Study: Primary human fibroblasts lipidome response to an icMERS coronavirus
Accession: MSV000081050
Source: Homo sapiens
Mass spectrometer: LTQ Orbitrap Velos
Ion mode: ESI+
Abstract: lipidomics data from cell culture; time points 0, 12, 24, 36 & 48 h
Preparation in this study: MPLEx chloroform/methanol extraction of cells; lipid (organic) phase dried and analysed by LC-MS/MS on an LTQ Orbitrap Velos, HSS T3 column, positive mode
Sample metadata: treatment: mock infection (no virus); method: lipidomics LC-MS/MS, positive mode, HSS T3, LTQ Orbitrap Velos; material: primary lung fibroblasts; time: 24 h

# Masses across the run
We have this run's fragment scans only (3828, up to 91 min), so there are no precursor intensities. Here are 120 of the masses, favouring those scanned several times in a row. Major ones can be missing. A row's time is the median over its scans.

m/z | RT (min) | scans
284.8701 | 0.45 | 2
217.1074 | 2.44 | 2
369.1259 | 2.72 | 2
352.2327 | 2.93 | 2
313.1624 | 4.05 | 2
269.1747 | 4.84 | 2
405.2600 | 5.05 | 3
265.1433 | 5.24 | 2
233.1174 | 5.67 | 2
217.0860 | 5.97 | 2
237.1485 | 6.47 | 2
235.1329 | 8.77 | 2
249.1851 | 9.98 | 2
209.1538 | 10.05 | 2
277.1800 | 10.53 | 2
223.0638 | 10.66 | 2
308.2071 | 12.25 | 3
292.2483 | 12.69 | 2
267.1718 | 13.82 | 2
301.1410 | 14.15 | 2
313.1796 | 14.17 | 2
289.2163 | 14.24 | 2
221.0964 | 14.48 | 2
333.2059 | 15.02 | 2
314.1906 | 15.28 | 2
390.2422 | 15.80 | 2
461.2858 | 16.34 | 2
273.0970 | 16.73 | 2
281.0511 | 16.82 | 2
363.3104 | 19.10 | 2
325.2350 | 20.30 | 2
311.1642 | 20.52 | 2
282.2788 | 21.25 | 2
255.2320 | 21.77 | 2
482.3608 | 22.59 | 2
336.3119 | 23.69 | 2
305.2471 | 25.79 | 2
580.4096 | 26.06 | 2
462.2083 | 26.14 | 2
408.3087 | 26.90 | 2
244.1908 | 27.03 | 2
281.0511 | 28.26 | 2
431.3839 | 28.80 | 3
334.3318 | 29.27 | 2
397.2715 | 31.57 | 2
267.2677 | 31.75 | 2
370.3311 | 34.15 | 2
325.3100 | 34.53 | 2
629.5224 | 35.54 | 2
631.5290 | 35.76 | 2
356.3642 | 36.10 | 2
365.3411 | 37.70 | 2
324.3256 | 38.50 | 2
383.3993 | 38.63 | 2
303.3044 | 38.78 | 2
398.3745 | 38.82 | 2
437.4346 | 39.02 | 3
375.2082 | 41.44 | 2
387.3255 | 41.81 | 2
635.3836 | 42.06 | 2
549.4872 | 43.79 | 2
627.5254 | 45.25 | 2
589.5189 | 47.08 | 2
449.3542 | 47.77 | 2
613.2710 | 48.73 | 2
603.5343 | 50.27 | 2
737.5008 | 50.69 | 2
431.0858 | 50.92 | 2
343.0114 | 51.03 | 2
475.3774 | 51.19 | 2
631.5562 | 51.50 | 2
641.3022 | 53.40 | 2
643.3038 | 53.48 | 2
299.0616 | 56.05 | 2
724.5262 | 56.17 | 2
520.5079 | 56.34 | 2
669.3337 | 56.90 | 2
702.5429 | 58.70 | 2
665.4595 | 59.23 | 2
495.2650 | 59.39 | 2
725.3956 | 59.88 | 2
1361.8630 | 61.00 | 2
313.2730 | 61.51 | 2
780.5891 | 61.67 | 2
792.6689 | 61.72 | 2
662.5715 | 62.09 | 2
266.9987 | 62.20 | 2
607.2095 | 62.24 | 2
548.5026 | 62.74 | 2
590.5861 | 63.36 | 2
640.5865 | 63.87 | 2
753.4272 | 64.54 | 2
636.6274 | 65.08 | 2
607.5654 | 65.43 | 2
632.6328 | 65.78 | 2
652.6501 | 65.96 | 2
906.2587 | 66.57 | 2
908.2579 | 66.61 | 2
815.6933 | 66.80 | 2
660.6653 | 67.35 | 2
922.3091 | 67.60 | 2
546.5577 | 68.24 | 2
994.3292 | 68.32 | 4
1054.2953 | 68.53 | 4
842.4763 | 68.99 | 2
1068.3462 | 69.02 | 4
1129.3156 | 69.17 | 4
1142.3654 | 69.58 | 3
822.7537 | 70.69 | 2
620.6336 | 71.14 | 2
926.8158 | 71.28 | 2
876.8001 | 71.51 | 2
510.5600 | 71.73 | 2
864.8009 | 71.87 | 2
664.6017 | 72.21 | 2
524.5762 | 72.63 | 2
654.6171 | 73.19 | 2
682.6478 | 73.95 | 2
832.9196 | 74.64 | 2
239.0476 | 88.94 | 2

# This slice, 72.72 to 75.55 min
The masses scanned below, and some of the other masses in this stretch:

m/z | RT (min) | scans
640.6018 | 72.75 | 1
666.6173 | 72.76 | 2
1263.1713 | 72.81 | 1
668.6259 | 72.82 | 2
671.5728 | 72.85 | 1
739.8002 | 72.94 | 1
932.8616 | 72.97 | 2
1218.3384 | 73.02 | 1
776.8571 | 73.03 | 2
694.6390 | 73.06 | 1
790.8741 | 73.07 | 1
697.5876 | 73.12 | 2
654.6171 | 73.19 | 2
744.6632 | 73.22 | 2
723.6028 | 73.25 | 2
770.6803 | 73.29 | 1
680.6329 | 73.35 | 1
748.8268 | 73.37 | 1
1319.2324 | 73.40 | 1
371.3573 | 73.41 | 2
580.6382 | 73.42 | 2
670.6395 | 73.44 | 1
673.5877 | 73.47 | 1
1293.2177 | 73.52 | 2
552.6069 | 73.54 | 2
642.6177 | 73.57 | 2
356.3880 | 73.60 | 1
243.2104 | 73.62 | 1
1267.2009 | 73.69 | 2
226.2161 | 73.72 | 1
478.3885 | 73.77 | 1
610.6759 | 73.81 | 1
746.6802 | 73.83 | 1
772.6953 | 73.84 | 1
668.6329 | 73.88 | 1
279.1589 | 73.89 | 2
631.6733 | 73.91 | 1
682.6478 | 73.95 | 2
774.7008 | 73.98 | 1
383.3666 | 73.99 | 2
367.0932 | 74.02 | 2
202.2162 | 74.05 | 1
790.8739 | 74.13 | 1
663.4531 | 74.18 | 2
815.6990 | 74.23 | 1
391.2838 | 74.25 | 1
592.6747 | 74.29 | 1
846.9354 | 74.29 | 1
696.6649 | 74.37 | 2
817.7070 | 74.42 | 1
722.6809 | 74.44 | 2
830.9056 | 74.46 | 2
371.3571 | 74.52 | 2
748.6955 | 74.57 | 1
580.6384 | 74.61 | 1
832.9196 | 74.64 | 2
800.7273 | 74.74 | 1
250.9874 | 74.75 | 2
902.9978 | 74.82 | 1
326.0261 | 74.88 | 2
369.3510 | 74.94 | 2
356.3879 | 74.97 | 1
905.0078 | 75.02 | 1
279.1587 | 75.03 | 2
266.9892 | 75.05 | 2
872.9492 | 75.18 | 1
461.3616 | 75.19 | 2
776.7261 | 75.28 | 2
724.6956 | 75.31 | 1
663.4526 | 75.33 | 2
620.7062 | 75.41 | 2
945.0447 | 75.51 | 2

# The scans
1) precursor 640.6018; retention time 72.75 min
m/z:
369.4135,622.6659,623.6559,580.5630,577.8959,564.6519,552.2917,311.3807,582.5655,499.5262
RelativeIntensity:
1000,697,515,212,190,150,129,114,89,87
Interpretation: Tentative composition C43H78NO2+. This scan alone may not settle the call.

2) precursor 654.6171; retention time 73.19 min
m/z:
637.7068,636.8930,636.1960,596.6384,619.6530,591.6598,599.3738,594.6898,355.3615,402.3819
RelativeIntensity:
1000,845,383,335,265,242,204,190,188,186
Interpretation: Likely inorganic or metal-containing ion.

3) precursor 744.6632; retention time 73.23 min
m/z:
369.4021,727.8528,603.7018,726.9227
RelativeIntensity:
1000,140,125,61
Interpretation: Tentative composition C51H86NO2+. This scan alone may not settle the call. Some main peaks are unassigned, so the spectrum may be mixed.

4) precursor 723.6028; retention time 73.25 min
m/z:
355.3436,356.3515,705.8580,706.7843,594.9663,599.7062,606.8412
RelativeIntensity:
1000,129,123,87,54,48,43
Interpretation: Tentative composition C49H80NaO2+. This scan alone may not settle the call. Some main peaks are unassigned, so the spectrum may be mixed.

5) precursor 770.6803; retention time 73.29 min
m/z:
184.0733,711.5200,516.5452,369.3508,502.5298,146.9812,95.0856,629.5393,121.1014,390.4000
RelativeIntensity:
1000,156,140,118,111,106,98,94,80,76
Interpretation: By mass alone: 121.1014 C9H13+, 95.0856 C7H11+.

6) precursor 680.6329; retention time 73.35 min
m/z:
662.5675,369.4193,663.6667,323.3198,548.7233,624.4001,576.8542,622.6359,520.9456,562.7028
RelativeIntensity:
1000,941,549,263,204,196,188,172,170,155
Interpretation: Likely inorganic or metal-containing ion.

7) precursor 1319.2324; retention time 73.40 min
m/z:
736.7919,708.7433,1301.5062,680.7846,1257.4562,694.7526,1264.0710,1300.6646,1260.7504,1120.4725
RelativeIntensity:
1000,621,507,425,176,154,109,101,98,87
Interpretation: Ion formula C90H160NO4+; adduct and structure open. This ion alone may not settle the call. Some main peaks are unassigned, so the spectrum may be mixed.

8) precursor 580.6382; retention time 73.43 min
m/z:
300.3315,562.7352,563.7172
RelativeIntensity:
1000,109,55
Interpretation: Tentative composition C39H82NO+.

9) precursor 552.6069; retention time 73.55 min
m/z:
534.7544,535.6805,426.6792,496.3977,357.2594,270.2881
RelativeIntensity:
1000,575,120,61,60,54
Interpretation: Ion formula C37H78NO+; adduct and structure open. This scan alone may not settle the call.

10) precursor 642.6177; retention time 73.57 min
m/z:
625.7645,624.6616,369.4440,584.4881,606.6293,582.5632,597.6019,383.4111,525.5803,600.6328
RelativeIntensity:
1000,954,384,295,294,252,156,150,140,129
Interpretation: Tentative composition C43H80NO2+.

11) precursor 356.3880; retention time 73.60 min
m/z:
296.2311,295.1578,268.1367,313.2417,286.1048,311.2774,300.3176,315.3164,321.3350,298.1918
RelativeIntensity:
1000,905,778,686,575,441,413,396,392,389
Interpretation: Tentative composition C23H50NO+. This scan alone may not settle the call. Some main peaks are unassigned, so the spectrum may be mixed.

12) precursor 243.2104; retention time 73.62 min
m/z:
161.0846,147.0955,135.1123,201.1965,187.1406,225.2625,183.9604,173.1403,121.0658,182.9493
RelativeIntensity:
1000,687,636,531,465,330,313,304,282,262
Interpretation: Ion formula C18H27+; adduct and structure open. This scan alone may not settle the call. Some main peaks are unassigned, so the spectrum may be mixed.

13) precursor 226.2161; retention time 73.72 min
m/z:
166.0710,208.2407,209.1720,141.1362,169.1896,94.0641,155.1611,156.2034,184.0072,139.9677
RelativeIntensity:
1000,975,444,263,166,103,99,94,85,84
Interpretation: Tentative composition C14H28NO+. This scan alone may not settle the call. Some main peaks are unassigned, so the spectrum may be mixed.

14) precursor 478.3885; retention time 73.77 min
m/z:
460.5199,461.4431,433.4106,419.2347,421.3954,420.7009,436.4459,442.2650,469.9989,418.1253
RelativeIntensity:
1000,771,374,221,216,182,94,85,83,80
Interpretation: Tentative composition C29H52NO4+. This scan alone may not settle the call. Some main peaks are unassigned, so the spectrum may be mixed.

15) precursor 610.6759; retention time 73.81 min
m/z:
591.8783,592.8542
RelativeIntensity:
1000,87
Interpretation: Likely inorganic or metal-containing ion. This scan alone may not settle the call.

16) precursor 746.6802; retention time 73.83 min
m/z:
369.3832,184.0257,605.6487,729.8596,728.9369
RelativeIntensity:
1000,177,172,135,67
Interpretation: Tentative composition C51H88NO2+. This scan alone may not settle the call. Some main peaks are unassigned, so the spectrum may be mixed.

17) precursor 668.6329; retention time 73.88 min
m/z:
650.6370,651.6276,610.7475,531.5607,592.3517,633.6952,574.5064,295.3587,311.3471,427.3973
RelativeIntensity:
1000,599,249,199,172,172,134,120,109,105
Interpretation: Tentative composition C45H82NO2+. This scan alone may not settle the call.

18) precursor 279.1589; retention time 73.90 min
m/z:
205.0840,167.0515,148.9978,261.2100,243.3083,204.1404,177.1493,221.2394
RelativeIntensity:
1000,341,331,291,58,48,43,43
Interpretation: Ion formula C16H23O4+; adduct and structure open. This scan alone may not settle the call.

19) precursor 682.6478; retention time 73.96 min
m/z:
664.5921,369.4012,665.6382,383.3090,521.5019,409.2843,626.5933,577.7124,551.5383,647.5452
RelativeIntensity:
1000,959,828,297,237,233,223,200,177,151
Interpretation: Tentative composition C46H84NO2+. This scan alone may not settle the call.

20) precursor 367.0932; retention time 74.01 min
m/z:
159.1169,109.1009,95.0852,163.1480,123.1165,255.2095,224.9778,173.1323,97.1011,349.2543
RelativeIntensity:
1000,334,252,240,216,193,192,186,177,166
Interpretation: By mass alone: 173.1323 C13H17+, 163.1480 C12H19+, 159.1169 C12H15+, 123.1165 C9H15+, 109.1009 C8H13+, 97.1011 C7H13+, 95.0852 C7H11+. Tentative formulas, best first: C20H19N2OS2+ 0.49; C18H20ClO6+ 0.13.

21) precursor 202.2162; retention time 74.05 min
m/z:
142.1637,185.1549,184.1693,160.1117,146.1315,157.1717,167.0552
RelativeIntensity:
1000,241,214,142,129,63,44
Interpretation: Tentative composition C12H28NO+. Some main peaks are unassigned, so the spectrum may be mixed.

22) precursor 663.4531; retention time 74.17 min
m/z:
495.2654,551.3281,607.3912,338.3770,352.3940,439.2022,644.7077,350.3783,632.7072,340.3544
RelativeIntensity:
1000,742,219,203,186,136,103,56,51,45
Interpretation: [M+H]+ of C42H63O4P, probably Tris(2,4-di-tert-butylphenyl)phosphate, CC(C)(C)c1ccc(OP(=O)(Oc2ccc(C(C)(C)C)cc2C(C)(C)C)Oc2ccc(C(C)(C)C)cc2C(C)(C)C)c(C(C)(C)C)c1.
Peak formulas, by exact mass:
439.2022: C26H32O4P+
495.2654: C30H40O4P+ loss of C12H24
551.3281: C34H48O4P+ loss of C8H16
607.3912: C38H56O4P+ loss of C4H8
Possible structures for C42H63O4P [M+H]+ (probability):
Tris(2,4-di-tert-butylphenyl)phosphate, CC(C)(C)c1ccc(OP(=O)(Oc2ccc(C(C)(C)C)cc2C(C)(C)C)Oc2ccc(C(C)(C)C)cc2C(C)(C)C)c(C(C)(C)C)c1, p=0.78
tris(3,5-ditert-butylphenyl) phosphate, CC(C)(C)c1cc(OP(=O)(Oc2cc(C(C)(C)C)cc(C(C)(C)C)c2)Oc2cc(C(C)(C)C)cc(C(C)(C)C)c2)cc(C(C)(C)C)c1, p=0.04
none of these, p=0.18

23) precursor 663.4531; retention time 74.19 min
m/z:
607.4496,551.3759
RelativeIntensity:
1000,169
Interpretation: Ion formula C42H64O4P+; adduct and structure open. This scan alone may not settle the call.

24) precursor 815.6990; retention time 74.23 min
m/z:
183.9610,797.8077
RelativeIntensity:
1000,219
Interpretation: Ion formula C47H96N2O6P+; adduct and structure open. Some main peaks are unassigned, so the spectrum may be mixed.

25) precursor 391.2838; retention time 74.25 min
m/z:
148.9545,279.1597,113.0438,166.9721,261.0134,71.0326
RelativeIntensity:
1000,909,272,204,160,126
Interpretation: Tentative composition C24H39O4+. This scan alone may not settle the call. Some main peaks are unassigned, so the spectrum may be mixed.

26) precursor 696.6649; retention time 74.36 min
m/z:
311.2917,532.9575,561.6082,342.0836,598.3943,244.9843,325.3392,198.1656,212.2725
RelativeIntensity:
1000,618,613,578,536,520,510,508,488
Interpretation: Tentative composition C47H86NO2+. This scan alone may not settle the call.

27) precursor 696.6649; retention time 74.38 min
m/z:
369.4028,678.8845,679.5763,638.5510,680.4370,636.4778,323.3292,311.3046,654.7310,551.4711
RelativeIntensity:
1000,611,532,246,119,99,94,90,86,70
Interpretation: Tentative composition C47H86NO2+.

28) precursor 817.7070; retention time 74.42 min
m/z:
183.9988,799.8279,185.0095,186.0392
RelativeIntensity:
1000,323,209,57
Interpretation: Tentative composition C47H96N2O6P+. The selected precursor is its M+2 isotope peak.

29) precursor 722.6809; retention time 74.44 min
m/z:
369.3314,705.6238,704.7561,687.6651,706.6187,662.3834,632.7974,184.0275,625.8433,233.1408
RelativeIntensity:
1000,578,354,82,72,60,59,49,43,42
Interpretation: Tentative composition C49H88NO2+. This scan alone may not settle the call. Some main peaks are unassigned, so the spectrum may be mixed.

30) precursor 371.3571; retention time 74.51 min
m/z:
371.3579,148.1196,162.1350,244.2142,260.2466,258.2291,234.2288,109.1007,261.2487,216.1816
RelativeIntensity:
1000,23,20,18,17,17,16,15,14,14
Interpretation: By mass alone: 109.1007 C8H13+.

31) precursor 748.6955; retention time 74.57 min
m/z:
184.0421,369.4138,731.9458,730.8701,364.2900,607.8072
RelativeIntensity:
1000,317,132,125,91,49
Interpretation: Tentative composition C51H90NO2+. This scan alone may not settle the call. Some main peaks are unassigned, so the spectrum may be mixed.

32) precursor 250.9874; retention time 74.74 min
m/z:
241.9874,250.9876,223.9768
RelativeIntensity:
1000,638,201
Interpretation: Likely inorganic or metal-containing ion. This scan alone may not settle the call.

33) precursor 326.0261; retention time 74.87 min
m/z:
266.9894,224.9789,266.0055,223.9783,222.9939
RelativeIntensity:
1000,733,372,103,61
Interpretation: Precursor loses C2H4O2 to 266.0055. Tentative formulas, best first: C12H12N3O4S2+ 0.82. Top candidate: [M+H]+ of C12H11N3O4S2. Under C12H12N3O4S2+: fragments: 266.9894 C10H7N2O3S2+, 266.0055 C10H8N3O2S2+, 224.9789 C8H5N2O2S2+, 223.9783 C4H6N3O4S2+.

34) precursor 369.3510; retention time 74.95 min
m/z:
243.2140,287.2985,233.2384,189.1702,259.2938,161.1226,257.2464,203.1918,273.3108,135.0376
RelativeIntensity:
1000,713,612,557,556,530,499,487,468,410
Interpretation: Ion formula C27H45+; adduct and structure open. This scan alone may not settle the call. Some main peaks are unassigned, so the spectrum may be mixed.

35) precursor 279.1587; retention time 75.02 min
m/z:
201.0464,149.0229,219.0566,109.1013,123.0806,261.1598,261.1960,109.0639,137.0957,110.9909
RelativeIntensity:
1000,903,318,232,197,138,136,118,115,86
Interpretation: Ion formula C16H23O4+; adduct and structure open. This scan alone may not settle the call.

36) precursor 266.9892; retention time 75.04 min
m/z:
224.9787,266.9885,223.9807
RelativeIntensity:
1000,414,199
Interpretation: Likely inorganic or metal-containing ion.

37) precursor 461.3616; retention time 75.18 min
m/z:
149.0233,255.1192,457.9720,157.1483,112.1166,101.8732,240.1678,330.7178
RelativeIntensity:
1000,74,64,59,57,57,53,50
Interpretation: Tentative composition C29H49O4+.
Peak formulas, by exact mass:
149.0233: C8H5O3+
Possible structures for C29H48O4 [M+H]+ (probability):
1-O-decyl 2-O-undecyl benzene-1,2-dicarboxylate, CCCCCCCCCCCOC(=O)c1ccccc1C(=O)OCCCCCCCCCC, p=0.20
1-O-decyl 2-O-(9-methyldecyl) benzene-1,2-dicarboxylate, CCCCCCCCCCOC(=O)c1ccccc1C(=O)OCCCCCCCCC(C)C, p=0.06
1-O-hexadecyl 2-O-(3-methylbutyl) benzene-1,2-dicarboxylate, CCCCCCCCCCCCCCCCOC(=O)c1ccccc1C(=O)OCCC(C)C, p=0.04
2-O-hexan-3-yl 1-O-pentadecyl benzene-1,2-dicarboxylate, CCCCCCCCCCCCCCCOC(=O)c1ccccc1C(=O)OC(CC)CCC, p=0.04
2-O-(8-methylnonyl) 1-O-undecyl benzene-1,2-dicarboxylate, CCCCCCCCCCCOC(=O)c1ccccc1C(=O)OCCCCCCCC(C)C, p=0.03
none of these, p=0.63

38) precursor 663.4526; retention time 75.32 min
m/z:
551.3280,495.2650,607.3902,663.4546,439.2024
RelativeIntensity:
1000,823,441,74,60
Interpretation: [M+H]+ of C42H63O4P, probably Tris(2,4-di-tert-butylphenyl)phosphate, CC(C)(C)c1ccc(OP(=O)(Oc2ccc(C(C)(C)C)cc2C(C)(C)C)Oc2ccc(C(C)(C)C)cc2C(C)(C)C)c(C(C)(C)C)c1.
Peak formulas, by exact mass:
439.2024: C26H32O4P+
495.2650: C30H40O4P+ loss of C12H24
551.3280: C34H48O4P+ loss of C8H16
607.3902: C38H56O4P+ loss of C4H8
663.4546: precursor
Possible structures for C42H63O4P [M+H]+ (probability):
Tris(2,4-di-tert-butylphenyl)phosphate, CC(C)(C)c1ccc(OP(=O)(Oc2ccc(C(C)(C)C)cc2C(C)(C)C)Oc2ccc(C(C)(C)C)cc2C(C)(C)C)c(C(C)(C)C)c1, p=0.80
tris(3,5-ditert-butylphenyl) phosphate, CC(C)(C)c1cc(OP(=O)(Oc2cc(C(C)(C)C)cc(C(C)(C)C)c2)Oc2cc(C(C)(C)C)cc(C(C)(C)C)c2)cc(C(C)(C)C)c1, p=0.04
none of these, p=0.16

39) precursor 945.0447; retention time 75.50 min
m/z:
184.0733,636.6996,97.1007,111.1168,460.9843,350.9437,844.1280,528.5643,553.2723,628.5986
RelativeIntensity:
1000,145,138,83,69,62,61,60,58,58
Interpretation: By mass alone: 111.1168 C8H15+, 97.1007 C7H13+.

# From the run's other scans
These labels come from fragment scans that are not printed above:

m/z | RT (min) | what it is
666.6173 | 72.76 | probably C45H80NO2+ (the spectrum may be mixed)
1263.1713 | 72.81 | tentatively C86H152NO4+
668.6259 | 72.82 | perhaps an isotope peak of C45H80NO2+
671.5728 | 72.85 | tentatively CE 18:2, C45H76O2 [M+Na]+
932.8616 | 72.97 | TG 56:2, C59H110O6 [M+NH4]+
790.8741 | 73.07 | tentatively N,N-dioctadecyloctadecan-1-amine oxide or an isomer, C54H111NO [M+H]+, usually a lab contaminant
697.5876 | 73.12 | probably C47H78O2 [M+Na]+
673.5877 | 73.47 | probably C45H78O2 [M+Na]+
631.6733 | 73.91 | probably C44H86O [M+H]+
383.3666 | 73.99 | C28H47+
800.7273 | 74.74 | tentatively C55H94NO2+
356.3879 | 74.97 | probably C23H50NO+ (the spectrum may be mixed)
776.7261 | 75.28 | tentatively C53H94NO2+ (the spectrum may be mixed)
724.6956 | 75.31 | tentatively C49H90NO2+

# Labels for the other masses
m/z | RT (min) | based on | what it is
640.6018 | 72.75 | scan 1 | tentatively C43H78NO2+
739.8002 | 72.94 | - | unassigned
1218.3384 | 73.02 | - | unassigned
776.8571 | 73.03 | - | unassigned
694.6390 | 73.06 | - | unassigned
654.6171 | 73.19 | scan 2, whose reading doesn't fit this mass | unassigned
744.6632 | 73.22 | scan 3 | tentatively C51H86NO2+ (the spectrum may be mixed)
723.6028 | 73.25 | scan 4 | tentatively C49H80NaO2+ (the spectrum may be mixed)
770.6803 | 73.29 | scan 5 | unassigned
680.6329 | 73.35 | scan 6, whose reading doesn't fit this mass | unassigned
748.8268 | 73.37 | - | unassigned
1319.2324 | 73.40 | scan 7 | probably C90H160NO4+ (the spectrum may be mixed)
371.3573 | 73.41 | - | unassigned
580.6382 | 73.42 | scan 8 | tentatively C39H82NO+
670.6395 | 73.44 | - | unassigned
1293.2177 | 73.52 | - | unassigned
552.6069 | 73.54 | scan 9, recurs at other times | probably C37H78NO+ (perhaps background, or a peak's tail)
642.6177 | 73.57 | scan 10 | tentatively C43H80NO2+
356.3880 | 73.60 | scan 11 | tentatively C23H50NO+ (the spectrum may be mixed)
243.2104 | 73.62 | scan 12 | probably C18H27+ (the spectrum may be mixed)
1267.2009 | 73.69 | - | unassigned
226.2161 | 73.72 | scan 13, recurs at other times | tentatively C14H28NO+ (the spectrum may be mixed) (perhaps background, or a peak's tail)
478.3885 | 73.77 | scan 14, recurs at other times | tentatively C29H52NO4+ (the spectrum may be mixed) (perhaps background, or a peak's tail)
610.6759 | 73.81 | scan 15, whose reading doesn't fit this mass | unassigned
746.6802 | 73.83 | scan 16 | tentatively C51H88NO2+ (the spectrum may be mixed)
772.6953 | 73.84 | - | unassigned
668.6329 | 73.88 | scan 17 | tentatively C45H82NO2+
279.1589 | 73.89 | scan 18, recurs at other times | probably C16H23O4+ (perhaps background, or a peak's tail)
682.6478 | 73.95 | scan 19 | tentatively C46H84NO2+
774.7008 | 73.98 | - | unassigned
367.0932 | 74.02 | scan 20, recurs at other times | unassigned (perhaps background, or a peak's tail)
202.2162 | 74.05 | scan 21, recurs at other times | tentatively C12H28NO+ (the spectrum may be mixed) (perhaps background, or a peak's tail)
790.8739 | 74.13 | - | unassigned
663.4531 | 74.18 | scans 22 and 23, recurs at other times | likely Tris(2,4-di-tert-butylphenyl)phosphate, C42H63O4P [M+H]+, usually a lab contaminant (perhaps background, or a peak's tail)
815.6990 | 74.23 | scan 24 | probably C47H96N2O6P+ (the spectrum may be mixed)
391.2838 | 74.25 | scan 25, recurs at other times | tentatively C24H39O4+ (the spectrum may be mixed) (perhaps background, or a peak's tail)
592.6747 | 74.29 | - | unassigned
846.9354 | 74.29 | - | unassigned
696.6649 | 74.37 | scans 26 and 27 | tentatively C47H86NO2+
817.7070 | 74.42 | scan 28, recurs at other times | perhaps an isotope peak of C47H96N2O6P+ (perhaps background, or a peak's tail)
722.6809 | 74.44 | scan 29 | tentatively C49H88NO2+ (the spectrum may be mixed)
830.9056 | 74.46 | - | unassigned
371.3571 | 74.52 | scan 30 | unassigned
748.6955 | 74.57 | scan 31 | tentatively C51H90NO2+ (the spectrum may be mixed)
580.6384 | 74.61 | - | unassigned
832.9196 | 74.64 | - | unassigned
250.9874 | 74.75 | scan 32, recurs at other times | probably an inorganic or metal-containing ion (perhaps background, or a peak's tail)
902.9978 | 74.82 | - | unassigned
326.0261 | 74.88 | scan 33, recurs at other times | unassigned (perhaps background, or a peak's tail)
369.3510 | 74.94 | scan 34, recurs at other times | probably C27H45+ (the spectrum may be mixed) (perhaps background, or a peak's tail)
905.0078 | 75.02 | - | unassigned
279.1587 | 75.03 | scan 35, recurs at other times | probably C16H23O4+ (perhaps background, or a peak's tail)
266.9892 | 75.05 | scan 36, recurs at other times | probably an inorganic or metal-containing ion (perhaps background, or a peak's tail)
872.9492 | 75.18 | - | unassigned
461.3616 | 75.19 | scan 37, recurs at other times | tentatively C29H49O4+ (perhaps background, or a peak's tail)
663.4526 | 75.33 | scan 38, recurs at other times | likely Tris(2,4-di-tert-butylphenyl)phosphate, C42H63O4P [M+H]+, usually a lab contaminant (perhaps background, or a peak's tail)
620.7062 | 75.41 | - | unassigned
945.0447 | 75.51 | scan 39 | unassigned